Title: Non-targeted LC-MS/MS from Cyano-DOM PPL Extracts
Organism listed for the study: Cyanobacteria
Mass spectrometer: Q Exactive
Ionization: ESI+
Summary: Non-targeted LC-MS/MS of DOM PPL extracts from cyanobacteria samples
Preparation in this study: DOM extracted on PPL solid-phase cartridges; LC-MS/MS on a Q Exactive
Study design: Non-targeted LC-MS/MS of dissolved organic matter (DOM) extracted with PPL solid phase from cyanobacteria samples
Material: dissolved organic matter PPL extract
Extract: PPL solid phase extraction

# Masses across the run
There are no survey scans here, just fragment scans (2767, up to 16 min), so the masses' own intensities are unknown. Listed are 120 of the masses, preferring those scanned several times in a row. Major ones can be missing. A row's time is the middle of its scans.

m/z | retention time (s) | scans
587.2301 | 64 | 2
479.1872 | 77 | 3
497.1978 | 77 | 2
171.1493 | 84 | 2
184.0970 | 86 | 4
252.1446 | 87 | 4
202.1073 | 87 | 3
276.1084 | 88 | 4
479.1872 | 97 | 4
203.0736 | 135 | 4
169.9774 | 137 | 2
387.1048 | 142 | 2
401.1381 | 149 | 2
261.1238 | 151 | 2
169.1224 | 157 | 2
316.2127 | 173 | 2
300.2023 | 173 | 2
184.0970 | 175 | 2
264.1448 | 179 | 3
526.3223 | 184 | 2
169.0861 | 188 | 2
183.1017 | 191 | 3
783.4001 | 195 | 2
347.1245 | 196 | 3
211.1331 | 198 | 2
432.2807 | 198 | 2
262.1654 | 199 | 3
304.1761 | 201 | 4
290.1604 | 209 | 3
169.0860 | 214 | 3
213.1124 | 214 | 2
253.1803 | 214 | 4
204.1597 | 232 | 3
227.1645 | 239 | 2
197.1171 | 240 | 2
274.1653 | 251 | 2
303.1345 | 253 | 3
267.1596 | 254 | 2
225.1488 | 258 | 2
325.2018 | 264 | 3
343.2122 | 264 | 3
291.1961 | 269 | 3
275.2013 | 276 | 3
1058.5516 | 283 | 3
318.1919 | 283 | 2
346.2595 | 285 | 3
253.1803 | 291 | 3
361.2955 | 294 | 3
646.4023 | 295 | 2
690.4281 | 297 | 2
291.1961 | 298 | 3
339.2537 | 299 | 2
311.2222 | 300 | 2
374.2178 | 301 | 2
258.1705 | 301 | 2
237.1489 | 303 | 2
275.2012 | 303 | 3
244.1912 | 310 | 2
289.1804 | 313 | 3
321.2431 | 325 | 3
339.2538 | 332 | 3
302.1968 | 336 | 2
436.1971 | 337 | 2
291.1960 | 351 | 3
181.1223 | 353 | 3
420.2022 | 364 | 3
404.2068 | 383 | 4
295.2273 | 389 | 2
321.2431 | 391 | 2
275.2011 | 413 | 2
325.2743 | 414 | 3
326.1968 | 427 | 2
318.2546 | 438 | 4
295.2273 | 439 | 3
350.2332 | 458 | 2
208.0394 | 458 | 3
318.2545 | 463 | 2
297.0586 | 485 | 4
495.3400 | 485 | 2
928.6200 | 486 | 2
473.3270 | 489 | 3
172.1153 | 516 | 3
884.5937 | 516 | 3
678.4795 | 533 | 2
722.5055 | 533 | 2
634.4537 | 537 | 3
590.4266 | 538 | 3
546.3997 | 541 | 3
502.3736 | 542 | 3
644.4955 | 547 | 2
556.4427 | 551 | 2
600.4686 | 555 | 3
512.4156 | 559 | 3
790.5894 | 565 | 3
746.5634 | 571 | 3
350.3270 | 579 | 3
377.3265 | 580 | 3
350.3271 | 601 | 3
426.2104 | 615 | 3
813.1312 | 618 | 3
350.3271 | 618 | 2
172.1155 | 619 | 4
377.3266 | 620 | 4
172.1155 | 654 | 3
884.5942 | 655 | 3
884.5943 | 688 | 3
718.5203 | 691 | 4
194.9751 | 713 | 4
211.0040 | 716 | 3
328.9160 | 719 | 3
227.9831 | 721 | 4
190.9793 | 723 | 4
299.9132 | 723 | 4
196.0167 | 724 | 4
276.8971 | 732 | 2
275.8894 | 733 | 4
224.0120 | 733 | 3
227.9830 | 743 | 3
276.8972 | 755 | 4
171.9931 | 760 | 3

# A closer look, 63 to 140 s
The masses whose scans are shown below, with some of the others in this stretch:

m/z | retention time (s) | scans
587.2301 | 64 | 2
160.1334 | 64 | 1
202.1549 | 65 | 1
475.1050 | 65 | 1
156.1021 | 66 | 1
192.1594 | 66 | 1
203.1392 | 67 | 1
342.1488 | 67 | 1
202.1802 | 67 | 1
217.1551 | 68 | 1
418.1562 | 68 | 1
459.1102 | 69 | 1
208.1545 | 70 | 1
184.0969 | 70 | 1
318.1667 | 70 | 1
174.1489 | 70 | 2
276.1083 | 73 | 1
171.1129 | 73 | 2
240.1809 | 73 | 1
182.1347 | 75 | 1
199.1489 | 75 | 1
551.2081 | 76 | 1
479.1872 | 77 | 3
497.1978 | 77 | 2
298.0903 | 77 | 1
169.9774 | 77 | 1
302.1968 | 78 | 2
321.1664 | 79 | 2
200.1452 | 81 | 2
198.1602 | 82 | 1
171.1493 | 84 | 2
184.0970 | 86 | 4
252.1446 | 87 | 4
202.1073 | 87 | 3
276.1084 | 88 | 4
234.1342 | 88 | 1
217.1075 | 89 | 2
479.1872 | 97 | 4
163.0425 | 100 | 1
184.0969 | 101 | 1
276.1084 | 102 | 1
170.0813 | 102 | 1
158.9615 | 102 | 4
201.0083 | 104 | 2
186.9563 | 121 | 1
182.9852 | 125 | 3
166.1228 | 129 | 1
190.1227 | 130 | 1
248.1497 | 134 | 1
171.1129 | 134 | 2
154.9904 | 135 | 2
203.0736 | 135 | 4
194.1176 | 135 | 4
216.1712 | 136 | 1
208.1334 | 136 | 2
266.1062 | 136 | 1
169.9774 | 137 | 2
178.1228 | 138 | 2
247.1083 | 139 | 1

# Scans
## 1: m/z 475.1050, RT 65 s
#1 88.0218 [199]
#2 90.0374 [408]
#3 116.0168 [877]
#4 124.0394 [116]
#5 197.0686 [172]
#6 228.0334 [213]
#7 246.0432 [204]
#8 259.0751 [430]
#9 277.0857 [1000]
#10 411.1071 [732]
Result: No confident formula. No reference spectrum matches.

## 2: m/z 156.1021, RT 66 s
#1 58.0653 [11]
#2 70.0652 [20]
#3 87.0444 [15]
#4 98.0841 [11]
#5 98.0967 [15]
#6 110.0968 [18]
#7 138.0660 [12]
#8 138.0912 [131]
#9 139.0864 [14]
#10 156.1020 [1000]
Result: Likely formula C8H13NO2 ([M+H]+, ion C8H14NO2+).
Possible structures (probability):
- swainsonine, OC1CN2CCCC(O)C2C1O as [M+H-H2O]+ 0.16
- Scopoline, CN1C2CC3CC1C(O3)C2O as [M+H]+ 0.14
- Retronecine, OCC1=CCN2CCC(O)C12 as [M+H]+ 0.06
- not listed 0.64
Peaks:
- 58.0653 C3H8N+ (loss of C5H6O2)
- 70.0652 C4H8N+ (loss of C4H6O2)
- 87.0444 C4H7O2+ (loss of C4H7N)
- 98.0967 C6H12N+ (loss of C2H2O2)
- 110.0968 C7H12N+ (loss of CH2O2)
- 138.0912 C8H12NO+ (loss of H2O)
- 156.1020 C8H14NO2+ precursor

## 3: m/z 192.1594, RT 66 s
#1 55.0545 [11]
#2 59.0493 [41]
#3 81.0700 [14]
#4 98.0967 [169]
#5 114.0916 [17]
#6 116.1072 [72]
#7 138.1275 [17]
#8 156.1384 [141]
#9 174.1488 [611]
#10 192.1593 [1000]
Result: Putatively Triisopropanolamine (C9H21NO3, [M+H]+): CC(O)CN(CC(C)O)CC(C)O A positional isomer or stereoisomer could give the same spectrum.
Peaks:
- 59.0493 C3H7O+
- 81.0700 C6H9+
- 98.0967 C6H12N+
- 114.0916 C6H12NO+
- 116.1072 C6H14NO+ (loss of C3H8O2)
- 138.1275 C9H16N+ (loss of 3 H2O)
- 156.1384 C9H18NO+ (loss of 2 H2O)
- 174.1488 C9H20NO2+ (loss of H2O)
- 192.1593 C9H22NO3+ precursor

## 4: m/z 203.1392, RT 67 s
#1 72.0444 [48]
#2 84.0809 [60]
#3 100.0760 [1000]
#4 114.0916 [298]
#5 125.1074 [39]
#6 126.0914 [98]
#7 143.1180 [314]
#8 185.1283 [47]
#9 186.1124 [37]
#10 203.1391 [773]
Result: Composition C9H19N2O3+; not identified further.
Peaks:
- 72.0444 C3H6NO+
- 84.0809 C5H10N+
- 100.0760 C5H10NO+
- 114.0916 C6H12NO+ (loss of C3H7NO2)
- 126.0914 C7H12NO+ (loss of C2H7NO2)
- 143.1180 C7H15N2O+ (loss of C2H4O2)
- 185.1283 C9H17N2O2+ (loss of H2O)
- 203.1391 C9H19N2O3+ precursor

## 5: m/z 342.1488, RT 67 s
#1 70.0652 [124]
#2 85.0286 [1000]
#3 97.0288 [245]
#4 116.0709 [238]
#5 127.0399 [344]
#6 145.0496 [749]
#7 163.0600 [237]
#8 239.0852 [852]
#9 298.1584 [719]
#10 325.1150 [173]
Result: Precursor loses CO2 to 298.1584. Fragments with one fitting formula: 127.0399 C6H7O3+, 116.0709 C5H10NO2+, 97.0288 C5H5O2+, 85.0286 C4H5O2+, 70.0652 C4H8N+. Candidate ion formulas, none certain: C15H24N3O4S+ 0.19. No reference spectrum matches.

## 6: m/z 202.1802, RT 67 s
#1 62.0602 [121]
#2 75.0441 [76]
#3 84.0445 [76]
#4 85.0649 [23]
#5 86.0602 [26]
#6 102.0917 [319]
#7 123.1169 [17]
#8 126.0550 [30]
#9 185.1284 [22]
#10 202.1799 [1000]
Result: [M+H]+ of C11H23NO2, probably 4-Hydroxy-1-(2-hydroxyethyl)-2,2,6,6-tetramethylpiperidine, CC1(C)CC(O)CC(C)(C)N1CCO. Likely class: Piperidines.
Possible structures for C11H23NO2 [M+H]+ (probability):
- 4-Hydroxy-1-(2-hydroxyethyl)-2,2,6,6-tetramethylpiperidine, CC1(C)CC(O)CC(C)(C)N1CCO 0.75
- 1-(2-hydroxyethyl)-2,2,5,6-tetramethylpiperidin-4-ol, CC1C(O)CC(C)(C)N(CCO)C1C 0.04
- 1-(2-hydroxyethyl)-2,2,5,5-tetramethylpiperidin-4-ol, CC1(C)CN(CCO)C(C)(C)CC1O 0.04
- not listed 0.17
Peaks:
- 62.0602 C2H8NO+
- 75.0441 C3H7O2+
- 84.0445 C4H6NO+
- 85.0649 C5H9O+
- 86.0602 C4H8NO+
- 102.0917 C5H12NO+
- 123.1169 C9H15+
- 202.1799 C11H24NO2+ precursor

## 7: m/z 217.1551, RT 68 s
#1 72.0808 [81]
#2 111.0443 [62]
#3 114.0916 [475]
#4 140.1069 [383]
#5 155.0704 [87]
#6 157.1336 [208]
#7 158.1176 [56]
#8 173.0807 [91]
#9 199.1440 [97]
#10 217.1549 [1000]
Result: Composition C10H21N2O3+; not identified further. Likely class: Carboxylic acids and derivatives.
Peaks:
- 72.0808 C4H10N+
- 111.0443 C6H7O2+
- 114.0916 C6H12NO+
- 140.1069 C8H14NO+ (loss of C2H7NO2)
- 157.1336 C8H17N2O+ (loss of C2H4O2)
- 158.1176 C8H16NO2+ (loss of C2H5NO)
- 199.1440 C10H19N2O2+ (loss of H2O)
- 217.1549 C10H21N2O3+ precursor

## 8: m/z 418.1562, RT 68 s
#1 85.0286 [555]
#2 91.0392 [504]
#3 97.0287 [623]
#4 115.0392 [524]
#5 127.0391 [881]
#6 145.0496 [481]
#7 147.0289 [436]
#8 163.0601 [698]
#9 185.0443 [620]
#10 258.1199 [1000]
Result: Composition C14H28NO13+; not identified further.
Peaks:
- 85.0286 C4H5O2+
- 91.0392 C3H7O3+
- 97.0287 C5H5O2+
- 115.0392 C5H7O3+
- 127.0391 C6H7O3+
- 145.0496 C6H9O4+
- 147.0289 C5H7O5+
- 163.0601 C6H11O5+
- 185.0443 C8H9O5+
- 258.1199 C8H20NO8+

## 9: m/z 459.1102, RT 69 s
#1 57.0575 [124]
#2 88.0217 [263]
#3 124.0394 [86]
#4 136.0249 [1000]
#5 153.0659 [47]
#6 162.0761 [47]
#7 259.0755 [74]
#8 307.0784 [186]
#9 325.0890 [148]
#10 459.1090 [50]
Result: Candidate ion formulas, none certain: C15H27N2O10S2+ 0.16. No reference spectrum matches.

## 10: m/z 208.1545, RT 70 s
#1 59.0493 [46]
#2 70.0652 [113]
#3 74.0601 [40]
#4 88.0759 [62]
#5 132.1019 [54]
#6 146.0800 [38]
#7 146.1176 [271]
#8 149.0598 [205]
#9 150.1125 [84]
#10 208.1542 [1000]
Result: Composition C9H22NO4+; not identified further.
Peaks:
- 59.0493 C3H7O+
- 70.0652 C4H8N+
- 74.0601 C3H8NO+
- 88.0759 C4H10NO+
- 132.1019 C6H14NO2+ (loss of C3H8O2)
- 146.1176 C7H16NO2+ (loss of C2H6O2)
- 150.1125 C6H16NO3+ (loss of C3H6O)
- 208.1542 C9H22NO4+ precursor

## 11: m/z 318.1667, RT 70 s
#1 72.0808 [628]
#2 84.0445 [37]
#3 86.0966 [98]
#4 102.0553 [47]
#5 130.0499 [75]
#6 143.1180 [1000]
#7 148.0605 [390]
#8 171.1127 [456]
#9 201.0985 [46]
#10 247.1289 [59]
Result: [M+H]+ of C13H23N3O6; a weak lead is Ala-Val-Glu, CC(N)C(=O)NC(C(=O)NC(CCC(=O)O)C(=O)O)C(C)C or something close to it.
Possible structures for C13H23N3O6 [M+H]+ (probability):
- Ala-Val-Glu, CC(N)C(=O)NC(C(=O)NC(CCC(=O)O)C(=O)O)C(C)C 0.29
- not listed 0.71
Peaks:
- 72.0808 C4H10N+
- 86.0966 C5H12N+
- 102.0553 C4H8NO2+
- 130.0499 C5H8NO3+
- 143.1180 C7H15N2O+
- 148.0605 C5H10NO4+
- 171.1127 C8H15N2O2+
- 247.1289 C10H19N2O5+ (loss of C3H5NO)

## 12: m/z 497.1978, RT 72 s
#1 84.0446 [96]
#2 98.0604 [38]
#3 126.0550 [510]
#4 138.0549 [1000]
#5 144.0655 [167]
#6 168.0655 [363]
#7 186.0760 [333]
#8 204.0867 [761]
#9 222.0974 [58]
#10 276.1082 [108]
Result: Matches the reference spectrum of (NAG)(NAM)-None. Formula C19H32N2O13, ion [M+H]+, structure CC(=O)NC1C(OC2C(CO)OC(O)C(NC(C)=O)C2OC(C)C(=O)O)OC(CO)C(O)C1O. (Organic oxygen compounds > Organooxygen compounds).
Peaks:
- 84.0446 C4H6NO+
- 98.0604 C5H8NO+
- 126.0550 C6H8NO2+
- 138.0549 C7H8NO2+
- 144.0655 C6H10NO3+
- 168.0655 C8H10NO3+
- 186.0760 C8H12NO4+
- 204.0867 C8H14NO5+ HexNAc oxonium
- 276.1082 C11H18NO7+ from *C1C(CO)OC(O)C(NC(C)=O)C1OC(C)C(=O)O

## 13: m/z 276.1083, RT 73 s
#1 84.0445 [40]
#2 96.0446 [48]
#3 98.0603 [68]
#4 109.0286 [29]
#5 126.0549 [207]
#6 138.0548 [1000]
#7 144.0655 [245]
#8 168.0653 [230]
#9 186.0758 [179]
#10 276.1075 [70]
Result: Composition C11H18NO7+; not identified further. Likely class: Organooxygen compounds.
Peaks:
- 84.0445 C4H6NO+
- 96.0446 C5H6NO+
- 98.0603 C5H8NO+
- 126.0549 C6H8NO2+
- 138.0548 C7H8NO2+
- 144.0655 C6H10NO3+
- 168.0653 C8H10NO3+
- 186.0758 C8H12NO4+ (loss of C3H6O3)
- 276.1075 C11H18NO7+ precursor

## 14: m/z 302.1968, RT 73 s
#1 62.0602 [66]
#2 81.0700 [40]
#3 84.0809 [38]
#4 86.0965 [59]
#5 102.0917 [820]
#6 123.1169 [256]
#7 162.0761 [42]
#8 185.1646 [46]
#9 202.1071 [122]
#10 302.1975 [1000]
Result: [M+H]+ of C15H27NO5; a weak lead is CC1(C)CC(OC(=O)CCC(=O)O)CC(C)(C)N1CCO or something close to it.
Possible structures for C15H27NO5 [M+H]+ (probability):
- CC1(C)CC(OC(=O)CCC(=O)O)CC(C)(C)N1CCO 0.37
- CC1(C)CC(O)CC(C)(C)N1CCOC(=O)CCC(=O)O 0.05
- CCON1C(C)(C)CC(OC(=O)CCC(=O)O)CC1(C)C 0.04
- CC(O)N1C(C)(C)CC(OC(=O)CCC(=O)O)CC1(C)C 0.03
- not listed 0.51
Peaks:
- 62.0602 C2H8NO+
- 81.0700 C6H9+
- 84.0809 C5H10N+
- 86.0965 C5H12N+
- 102.0917 C5H12NO+
- 123.1169 C9H15+
- 162.0761 C6H12NO4+
- 202.1071 C9H16NO4+
- 302.1975 C15H28NO5+ precursor

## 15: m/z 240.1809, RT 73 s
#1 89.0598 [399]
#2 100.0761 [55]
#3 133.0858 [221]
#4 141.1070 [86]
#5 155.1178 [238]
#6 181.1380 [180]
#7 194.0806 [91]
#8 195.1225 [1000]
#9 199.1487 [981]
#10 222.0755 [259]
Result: Composition C10H26NO5+; not identified further. This scan alone may not settle the call. Much of the strong signal is not assigned to this ion.

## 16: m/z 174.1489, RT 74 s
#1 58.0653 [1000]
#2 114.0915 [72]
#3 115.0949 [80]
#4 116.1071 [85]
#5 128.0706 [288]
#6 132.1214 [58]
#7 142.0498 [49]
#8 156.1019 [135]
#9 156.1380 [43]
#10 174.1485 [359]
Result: Likely formula C9H19NO2 ([M+H]+, ion C9H20NO2+).
Peaks:
- 58.0653 C3H8N+
- 114.0915 C6H12NO+ (loss of C3H8O)
- 116.1071 C6H14NO+ (loss of C3H6O)
- 156.1380 C9H18NO+ (loss of H2O)
- 174.1485 C9H20NO2+ precursor

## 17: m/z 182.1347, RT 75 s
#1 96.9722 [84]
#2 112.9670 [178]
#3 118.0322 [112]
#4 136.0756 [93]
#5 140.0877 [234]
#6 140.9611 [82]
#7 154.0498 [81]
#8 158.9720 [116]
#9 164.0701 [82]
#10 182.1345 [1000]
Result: Precursor loses C3H6 to 140.0877. No confident formula. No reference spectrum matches.

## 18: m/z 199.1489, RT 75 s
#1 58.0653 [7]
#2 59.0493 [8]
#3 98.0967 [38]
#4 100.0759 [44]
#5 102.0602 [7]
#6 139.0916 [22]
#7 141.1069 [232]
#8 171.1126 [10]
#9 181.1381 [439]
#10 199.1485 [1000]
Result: Precursor loses H2O to 181.1381. No confident formula. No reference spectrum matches.

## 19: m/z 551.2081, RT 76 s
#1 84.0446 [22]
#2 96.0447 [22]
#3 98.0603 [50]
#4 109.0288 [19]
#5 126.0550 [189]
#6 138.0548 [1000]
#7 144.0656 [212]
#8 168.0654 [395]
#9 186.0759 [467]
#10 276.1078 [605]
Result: Composition C22H35N2O14+; not identified further.
Peaks:
- 98.0603 C5H8NO+
- 126.0550 C6H8NO2+
- 138.0548 C7H8NO2+
- 144.0656 C6H10NO3+
- 168.0654 C8H10NO3+
- 186.0759 C8H12NO4+
- 276.1078 C11H18NO7+

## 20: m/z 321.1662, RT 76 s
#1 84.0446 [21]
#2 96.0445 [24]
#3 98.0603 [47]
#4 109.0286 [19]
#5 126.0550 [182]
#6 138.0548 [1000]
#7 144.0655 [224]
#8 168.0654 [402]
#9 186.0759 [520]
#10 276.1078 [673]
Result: Composition C13H25N2O7+; not identified further. Likely class: Organooxygen compounds.
Peaks:
- 98.0603 C5H8NO+
- 126.0550 C6H8NO2+
- 138.0548 C7H8NO2+
- 144.0655 C6H10NO3+
- 168.0654 C8H10NO3+
- 186.0759 C8H12NO4+
- 276.1078 C11H18NO7+ (loss of C2H7N)

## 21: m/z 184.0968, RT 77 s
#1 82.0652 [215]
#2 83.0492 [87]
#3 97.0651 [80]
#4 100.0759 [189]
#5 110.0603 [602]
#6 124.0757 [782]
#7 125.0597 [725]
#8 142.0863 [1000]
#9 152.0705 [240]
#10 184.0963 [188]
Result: Composition C9H14NO3+; not identified further.
Peaks:
- 82.0652 C5H8N+
- 83.0492 C5H7O+
- 97.0651 C6H9O+ (loss of C3H5NO2)
- 100.0759 C5H10NO+ (loss of C4H4O2)
- 110.0603 C6H8NO+ (loss of C3H6O2)
- 124.0757 C7H10NO+ (loss of C2H4O2)
- 125.0597 C7H9O2+ (loss of C2H5NO)
- 142.0863 C7H12NO2+ (loss of C2H2O)
- 152.0705 C8H10NO2+ (loss of CH4O)
- 184.0963 C9H14NO3+ precursor

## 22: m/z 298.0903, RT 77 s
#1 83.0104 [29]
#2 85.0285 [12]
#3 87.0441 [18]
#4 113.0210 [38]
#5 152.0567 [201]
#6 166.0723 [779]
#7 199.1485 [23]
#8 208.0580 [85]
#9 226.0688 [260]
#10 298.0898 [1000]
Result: Likely formula C11H17NO7 ([M+Na]+, ion C11H17NNaO7+).

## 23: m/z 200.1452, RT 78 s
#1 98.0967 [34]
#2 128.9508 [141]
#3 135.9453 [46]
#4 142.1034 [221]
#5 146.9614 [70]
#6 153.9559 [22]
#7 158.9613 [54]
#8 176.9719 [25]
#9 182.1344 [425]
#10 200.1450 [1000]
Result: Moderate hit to Triisopropanolamine borate, CC1CN2CC(C)OB(O1)OC(C)C2; C9H18BNO3 as [M+H]+. The formula is firmer than the structure.

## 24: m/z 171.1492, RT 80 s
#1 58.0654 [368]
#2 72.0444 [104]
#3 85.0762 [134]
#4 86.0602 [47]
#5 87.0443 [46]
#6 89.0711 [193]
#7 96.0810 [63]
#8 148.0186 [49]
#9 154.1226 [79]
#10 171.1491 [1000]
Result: Likely formula C9H18N2O ([M+H]+, ion C9H19N2O+).
Possible structures for C9H18N2O [M+H]+ (probability):
- CC1(C)CC(=NO)CC(C)(C)N1 0.10
- not listed 0.90
Peaks:
- 58.0654 C3H8N+
- 72.0444 C3H6NO+ (loss of C6H13N)
- 85.0762 C4H9N2+ (loss of C5H10O)
- 86.0602 C4H8NO+ (loss of C5H11N)
- 89.0711 C3H9N2O+ (loss of C6H10)
- 96.0810 C6H10N+ (loss of C3H9NO)
- 154.1226 C9H16NO+ (loss of NH3)
- 171.1491 C9H19N2O+ precursor

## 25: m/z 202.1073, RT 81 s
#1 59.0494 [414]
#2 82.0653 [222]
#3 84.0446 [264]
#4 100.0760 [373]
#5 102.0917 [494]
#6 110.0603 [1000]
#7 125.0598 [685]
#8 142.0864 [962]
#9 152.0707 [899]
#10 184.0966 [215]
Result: Composition C9H16NO4+; not identified further.
Peaks:
- 59.0494 C3H7O+
- 82.0653 C5H8N+
- 84.0446 C4H6NO+
- 100.0760 C5H10NO+
- 102.0917 C5H12NO+
- 110.0603 C6H8NO+ (loss of C3H8O3)
- 125.0598 C7H9O2+ (loss of C2H7NO2)
- 142.0864 C7H12NO2+ (loss of C2H4O2)
- 152.0707 C8H10NO2+
- 184.0966 C9H14NO3+ (loss of H2O)

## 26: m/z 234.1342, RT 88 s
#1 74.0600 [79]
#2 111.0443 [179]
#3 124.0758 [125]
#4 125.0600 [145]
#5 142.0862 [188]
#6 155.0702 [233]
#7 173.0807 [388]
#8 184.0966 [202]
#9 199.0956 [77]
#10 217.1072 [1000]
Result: Composition C10H20NO5+; not identified further.
Peaks:
- 74.0600 C3H8NO+
- 111.0443 C6H7O2+
- 124.0758 C7H10NO+
- 125.0600 C7H9O2+
- 142.0862 C7H12NO2+ (loss of C3H8O3)
- 155.0702 C8H11O3+
- 173.0807 C8H13O4+ (loss of C2H7NO)
- 184.0966 C9H14NO3+
- 199.0956 C10H15O4+ (loss of H2O + NH3)
- 217.1072 C10H17O5+ (loss of NH3)

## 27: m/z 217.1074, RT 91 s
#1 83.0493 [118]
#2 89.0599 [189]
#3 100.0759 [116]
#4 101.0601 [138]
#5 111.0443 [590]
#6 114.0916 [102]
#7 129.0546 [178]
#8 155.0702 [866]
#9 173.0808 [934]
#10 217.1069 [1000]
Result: Composition C10H17O5+; not identified further.
Peaks:
- 83.0493 C5H7O+
- 89.0599 C4H9O2+
- 101.0601 C5H9O2+
- 111.0443 C6H7O2+
- 129.0546 C6H9O3+ (loss of C4H8O2)
- 155.0702 C8H11O3+ (loss of C2H6O2)
- 173.0808 C8H13O4+ (loss of C2H4O)
- 217.1069 C10H17O5+ precursor

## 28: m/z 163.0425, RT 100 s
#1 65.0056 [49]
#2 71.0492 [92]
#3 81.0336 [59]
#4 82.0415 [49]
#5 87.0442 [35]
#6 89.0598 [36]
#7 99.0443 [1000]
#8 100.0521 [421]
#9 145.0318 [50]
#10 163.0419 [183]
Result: Likely formula C6H10O3S ([M+H]+, ion C6H11O3S+).
Possible structures for C6H10O3S [M+H]+ (probability):
- C[S+]([O-])CCC=CC(=O)O (in silico) 0.10
- not listed 0.90
Peaks:
- 65.0056 CH5OS+ (loss of C5H6O2)
- 71.0492 C4H7O+ (loss of C2H4O2S)
- 81.0336 C5H5O+
- 99.0443 C5H7O2+ (loss of CH4OS)
- 145.0318 C6H9O2S+ (loss of H2O)
- 163.0419 C6H11O3S+ precursor

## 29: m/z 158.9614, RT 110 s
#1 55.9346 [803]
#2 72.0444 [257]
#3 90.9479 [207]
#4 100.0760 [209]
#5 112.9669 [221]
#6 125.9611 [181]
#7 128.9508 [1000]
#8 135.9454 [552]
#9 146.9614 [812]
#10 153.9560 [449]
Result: Likely salt cluster ion.

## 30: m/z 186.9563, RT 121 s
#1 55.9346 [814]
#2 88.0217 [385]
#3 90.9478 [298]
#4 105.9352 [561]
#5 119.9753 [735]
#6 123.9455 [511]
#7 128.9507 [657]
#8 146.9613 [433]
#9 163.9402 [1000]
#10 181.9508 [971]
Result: Likely inorganic or metal-containing ion.

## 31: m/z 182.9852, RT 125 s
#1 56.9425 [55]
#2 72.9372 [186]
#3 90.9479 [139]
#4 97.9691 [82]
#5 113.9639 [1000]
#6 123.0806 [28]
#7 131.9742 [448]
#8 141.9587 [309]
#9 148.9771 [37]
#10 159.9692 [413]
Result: Likely inorganic or metal-containing ion.

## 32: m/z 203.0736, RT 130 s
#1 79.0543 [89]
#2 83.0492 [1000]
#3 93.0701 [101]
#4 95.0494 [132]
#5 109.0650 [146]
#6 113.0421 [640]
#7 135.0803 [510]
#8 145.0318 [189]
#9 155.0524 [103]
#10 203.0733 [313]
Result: Candidate ion formulas, none certain: C9H15O3S+ 0.85. Assuming C9H15O3S+: fragment formulas: 155.0524 C8H11OS+, 145.0318 C6H9O2S+, 135.0803 C9H11O+, 113.0421 C6H9S+, 109.0650 C7H9O+, 95.0494 C6H7O+, 93.0701 C7H9+, 83.0492 C5H7O+, 79.0543 C6H7+. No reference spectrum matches.

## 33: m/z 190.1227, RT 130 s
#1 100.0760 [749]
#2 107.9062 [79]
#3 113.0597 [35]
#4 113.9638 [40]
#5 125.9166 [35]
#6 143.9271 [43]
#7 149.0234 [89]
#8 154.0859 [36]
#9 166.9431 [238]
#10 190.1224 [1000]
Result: Likely formula C12H15NO ([M+H]+, ion C12H16NO+).
Possible structures for C12H15NO [M+H]+ (probability):
- 1,4-dimethyl-3-phenylazetidine-2-carbaldehyde, CC1C(c2ccccc2)C(C=O)N1C 0.08
- N-cyclohepta-1,3,6-trien-1-yl-N-prop-2-enylacetamide, C=CCN(C(C)=O)C1=CC=CCC=C1 0.06
- 2-phenyl-1-oxa-6-azaspiro[2.5]octane, c1ccc(C2OC23CCNCC3)cc1 0.04
- not listed 0.82
Peaks:
- 100.0760 C5H10NO+ (loss of C7H6)
- 190.1224 C12H16NO+ precursor

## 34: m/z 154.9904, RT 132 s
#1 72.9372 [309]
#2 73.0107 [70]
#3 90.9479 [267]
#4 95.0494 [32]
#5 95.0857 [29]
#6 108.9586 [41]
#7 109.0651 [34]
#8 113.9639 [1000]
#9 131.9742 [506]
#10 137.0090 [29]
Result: Likely inorganic or metal-containing ion.

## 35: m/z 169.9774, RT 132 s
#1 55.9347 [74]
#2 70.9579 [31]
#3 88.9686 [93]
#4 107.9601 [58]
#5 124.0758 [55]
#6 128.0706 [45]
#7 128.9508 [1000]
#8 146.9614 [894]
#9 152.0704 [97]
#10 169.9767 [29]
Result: Likely inorganic or metal-containing ion.

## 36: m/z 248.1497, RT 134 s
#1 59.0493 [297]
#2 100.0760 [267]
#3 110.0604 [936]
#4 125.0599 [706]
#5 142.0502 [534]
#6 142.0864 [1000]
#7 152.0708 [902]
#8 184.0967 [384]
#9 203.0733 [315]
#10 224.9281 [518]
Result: Likely formula C11H21NO5 ([M+H]+, ion C11H22NO5+).
Possible structures for C11H21NO5 [M+H]+ (probability):
- N-[2,5-dimethoxy-6-(methoxymethyl)oxan-3-yl]acetamide, COCC1OC(OC)C(NC(C)=O)CC1OC 0.29
- ethyl 3,4,4-trimethoxypiperidine-1-carboxylate, CCOC(=O)N1CCC(OC)(OC)C(OC)C1 0.16
- not listed 0.55
Peaks:
- 59.0493 C3H7O+
- 100.0760 C5H10NO+
- 110.0604 C6H8NO+
- 125.0599 C7H9O2+
- 142.0864 C7H12NO2+
- 152.0708 C8H10NO2+
- 184.0967 C9H14NO3+

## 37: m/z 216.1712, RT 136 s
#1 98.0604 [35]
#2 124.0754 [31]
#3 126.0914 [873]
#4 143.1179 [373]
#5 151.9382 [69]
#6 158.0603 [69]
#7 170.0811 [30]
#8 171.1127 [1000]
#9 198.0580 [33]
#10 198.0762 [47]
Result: Likely formula C10H21N3O2 ([M+H]+, ion C10H22N3O2+).
Peaks:
- 126.0914 C7H12NO+ (loss of C3H10N2O)
- 143.1179 C7H15N2O+ (loss of C3H7NO)
- 171.1127 C8H15N2O2+ (loss of C2H7N)

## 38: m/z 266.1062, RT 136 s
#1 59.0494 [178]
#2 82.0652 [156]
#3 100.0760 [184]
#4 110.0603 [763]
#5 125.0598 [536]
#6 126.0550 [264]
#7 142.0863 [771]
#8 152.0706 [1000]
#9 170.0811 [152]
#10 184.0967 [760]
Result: Best ion formula, uncertain: C10H20NO5S+.
Possible structures for C10H19NO5S [M+H]+ (probability):
- CCCS(=O)(=O)NC1COC2C(OC)COC12 0.10
- not listed 0.90
Peaks:
- 59.0494 C3H7O+
- 82.0652 C5H8N+
- 100.0760 C5H10NO+
- 110.0603 C6H8NO+
- 125.0598 C7H9O2+
- 126.0550 C6H8NO2+
- 142.0863 C7H12NO2+
- 152.0706 C8H10NO2+
- 170.0811 C8H12NO3+
- 184.0967 C9H14NO3+

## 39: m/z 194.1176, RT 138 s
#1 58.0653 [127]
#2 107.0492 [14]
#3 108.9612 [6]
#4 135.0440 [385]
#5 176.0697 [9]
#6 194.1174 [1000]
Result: [M]+ of C11H16NO2; a weak lead is (4-carboxyphenyl)methyl-trimethylazanium, C[N+](C)(C)Cc1ccc(C(=O)O)cc1 or something close to it.
Possible structures for C11H16NO2 [M]+ (probability):
- (4-carboxyphenyl)methyl-trimethylazanium, C[N+](C)(C)Cc1ccc(C(=O)O)cc1 0.35
- (3-carboxyphenyl)methyl-trimethylazanium, C[N+](C)(C)Cc1cccc(C(=O)O)c1 0.06
- not listed 0.59
Peaks:
- 58.0653 C3H8N+
- 135.0440 C8H7O2+ (loss of C3H9N)
- 194.1174 C11H16NO2+ precursor

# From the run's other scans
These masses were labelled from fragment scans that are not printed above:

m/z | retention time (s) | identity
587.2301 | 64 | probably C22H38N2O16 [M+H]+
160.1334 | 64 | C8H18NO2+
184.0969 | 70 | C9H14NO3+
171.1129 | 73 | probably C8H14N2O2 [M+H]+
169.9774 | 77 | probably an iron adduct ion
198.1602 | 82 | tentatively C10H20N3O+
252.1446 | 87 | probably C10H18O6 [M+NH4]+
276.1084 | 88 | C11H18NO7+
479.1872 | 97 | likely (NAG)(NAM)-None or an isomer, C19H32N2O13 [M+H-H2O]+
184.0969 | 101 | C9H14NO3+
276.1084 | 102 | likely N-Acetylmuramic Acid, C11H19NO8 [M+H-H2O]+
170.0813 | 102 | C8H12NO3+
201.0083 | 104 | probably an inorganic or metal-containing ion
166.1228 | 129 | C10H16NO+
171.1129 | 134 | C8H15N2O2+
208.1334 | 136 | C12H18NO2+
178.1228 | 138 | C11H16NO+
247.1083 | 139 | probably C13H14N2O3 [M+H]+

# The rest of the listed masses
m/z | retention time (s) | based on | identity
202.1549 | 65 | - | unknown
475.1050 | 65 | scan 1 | unknown
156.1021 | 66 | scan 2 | probably C8H13NO2 [M+H]+
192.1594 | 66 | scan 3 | putatively Triisopropanolamine, C9H21NO3 [M+H]+, usually a lab contaminant
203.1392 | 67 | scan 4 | C9H19N2O3+
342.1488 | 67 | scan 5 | unknown
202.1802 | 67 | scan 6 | likely 4-Hydroxy-1-(2-hydroxyethyl)-2,2,6,6-tetramethylpiperidine, C11H23NO2 [M+H]+, usually a lab contaminant
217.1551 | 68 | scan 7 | C10H21N2O3+
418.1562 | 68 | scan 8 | C14H28NO13+
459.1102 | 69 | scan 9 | unknown
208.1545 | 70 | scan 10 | C9H22NO4+
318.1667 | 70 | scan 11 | tentatively Ala-Val-Glu or an isomer, C13H23N3O6 [M+H]+
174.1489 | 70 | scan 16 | probably C9H19NO2 [M+H]+
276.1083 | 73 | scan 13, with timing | probably [M+H]+ of the molecule that gives 298.0903 (C11H17NO7)
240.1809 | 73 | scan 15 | probably C10H26NO5+ (the spectrum may be mixed)
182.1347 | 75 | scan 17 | unknown
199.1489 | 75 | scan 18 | unknown
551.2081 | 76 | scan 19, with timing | probably [2M+H]+ of the molecule that gives 298.0903 (C11H17NO7)
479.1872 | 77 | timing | probably [M+H-H2O]+ of the molecule that gives 497.1978 (putatively (NAG)(NAM)-None)
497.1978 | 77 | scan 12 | putatively (NAG)(NAM)-None, C19H32N2O13 [M+H]+
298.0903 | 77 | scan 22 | probably C11H17NO7 [M+Na]+
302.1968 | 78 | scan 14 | tentatively CC1(C)CC(OC(=O)CCC(=O)O)CC(C)(C)N1CCO or an isomer, C15H27NO5 [M+H]+, usually a lab contaminant
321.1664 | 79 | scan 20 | C13H25N2O7+
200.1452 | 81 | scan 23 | tentatively Triisopropanolamine borate or an isomer, C9H18BNO3 [M+H]+, usually a lab contaminant
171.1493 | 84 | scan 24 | probably C9H18N2O [M+H]+
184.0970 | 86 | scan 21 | C9H14NO3+
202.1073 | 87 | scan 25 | C9H16NO4+
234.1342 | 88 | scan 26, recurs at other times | C10H20NO5+ (perhaps background, or a peak's tail)
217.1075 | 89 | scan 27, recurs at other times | C10H17O5+ (perhaps background, or a peak's tail)
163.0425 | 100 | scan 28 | probably C6H10O3S [M+H]+
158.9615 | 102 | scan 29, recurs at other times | probably a salt cluster ion (perhaps background, or a peak's tail)
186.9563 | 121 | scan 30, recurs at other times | probably an inorganic or metal-containing ion (perhaps background, or a peak's tail)
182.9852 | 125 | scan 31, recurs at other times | probably an inorganic or metal-containing ion (perhaps background, or a peak's tail)
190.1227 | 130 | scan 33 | probably C12H15NO [M+H]+
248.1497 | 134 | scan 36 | probably C11H21NO5 [M+H]+
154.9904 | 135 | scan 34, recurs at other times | probably an inorganic or metal-containing ion (perhaps background, or a peak's tail)
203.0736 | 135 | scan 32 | unknown
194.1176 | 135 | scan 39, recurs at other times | tentatively (4-carboxyphenyl)methyl-trimethylazanium or an isomer, C11H16NO2 [M]+, usually a lab contaminant (perhaps background, or a peak's tail)
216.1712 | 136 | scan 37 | probably C10H21N3O2 [M+H]+
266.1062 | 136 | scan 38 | tentatively C10H20NO5S+
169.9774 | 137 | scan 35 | probably an inorganic or metal-containing ion

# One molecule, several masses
- At 77 s, 2 masses probably come from one molecule, putatively (NAG)(NAM)-None (C19H32N2O13): 497.1978 [M+H]+ and 479.1872 [M+H-H2O]+.
- At 77 s, 3 masses probably come from one molecule, C11H17NO7: 298.0903 [M+Na]+, 276.1083 [M+H]+ and 551.2081 [2M+H]+.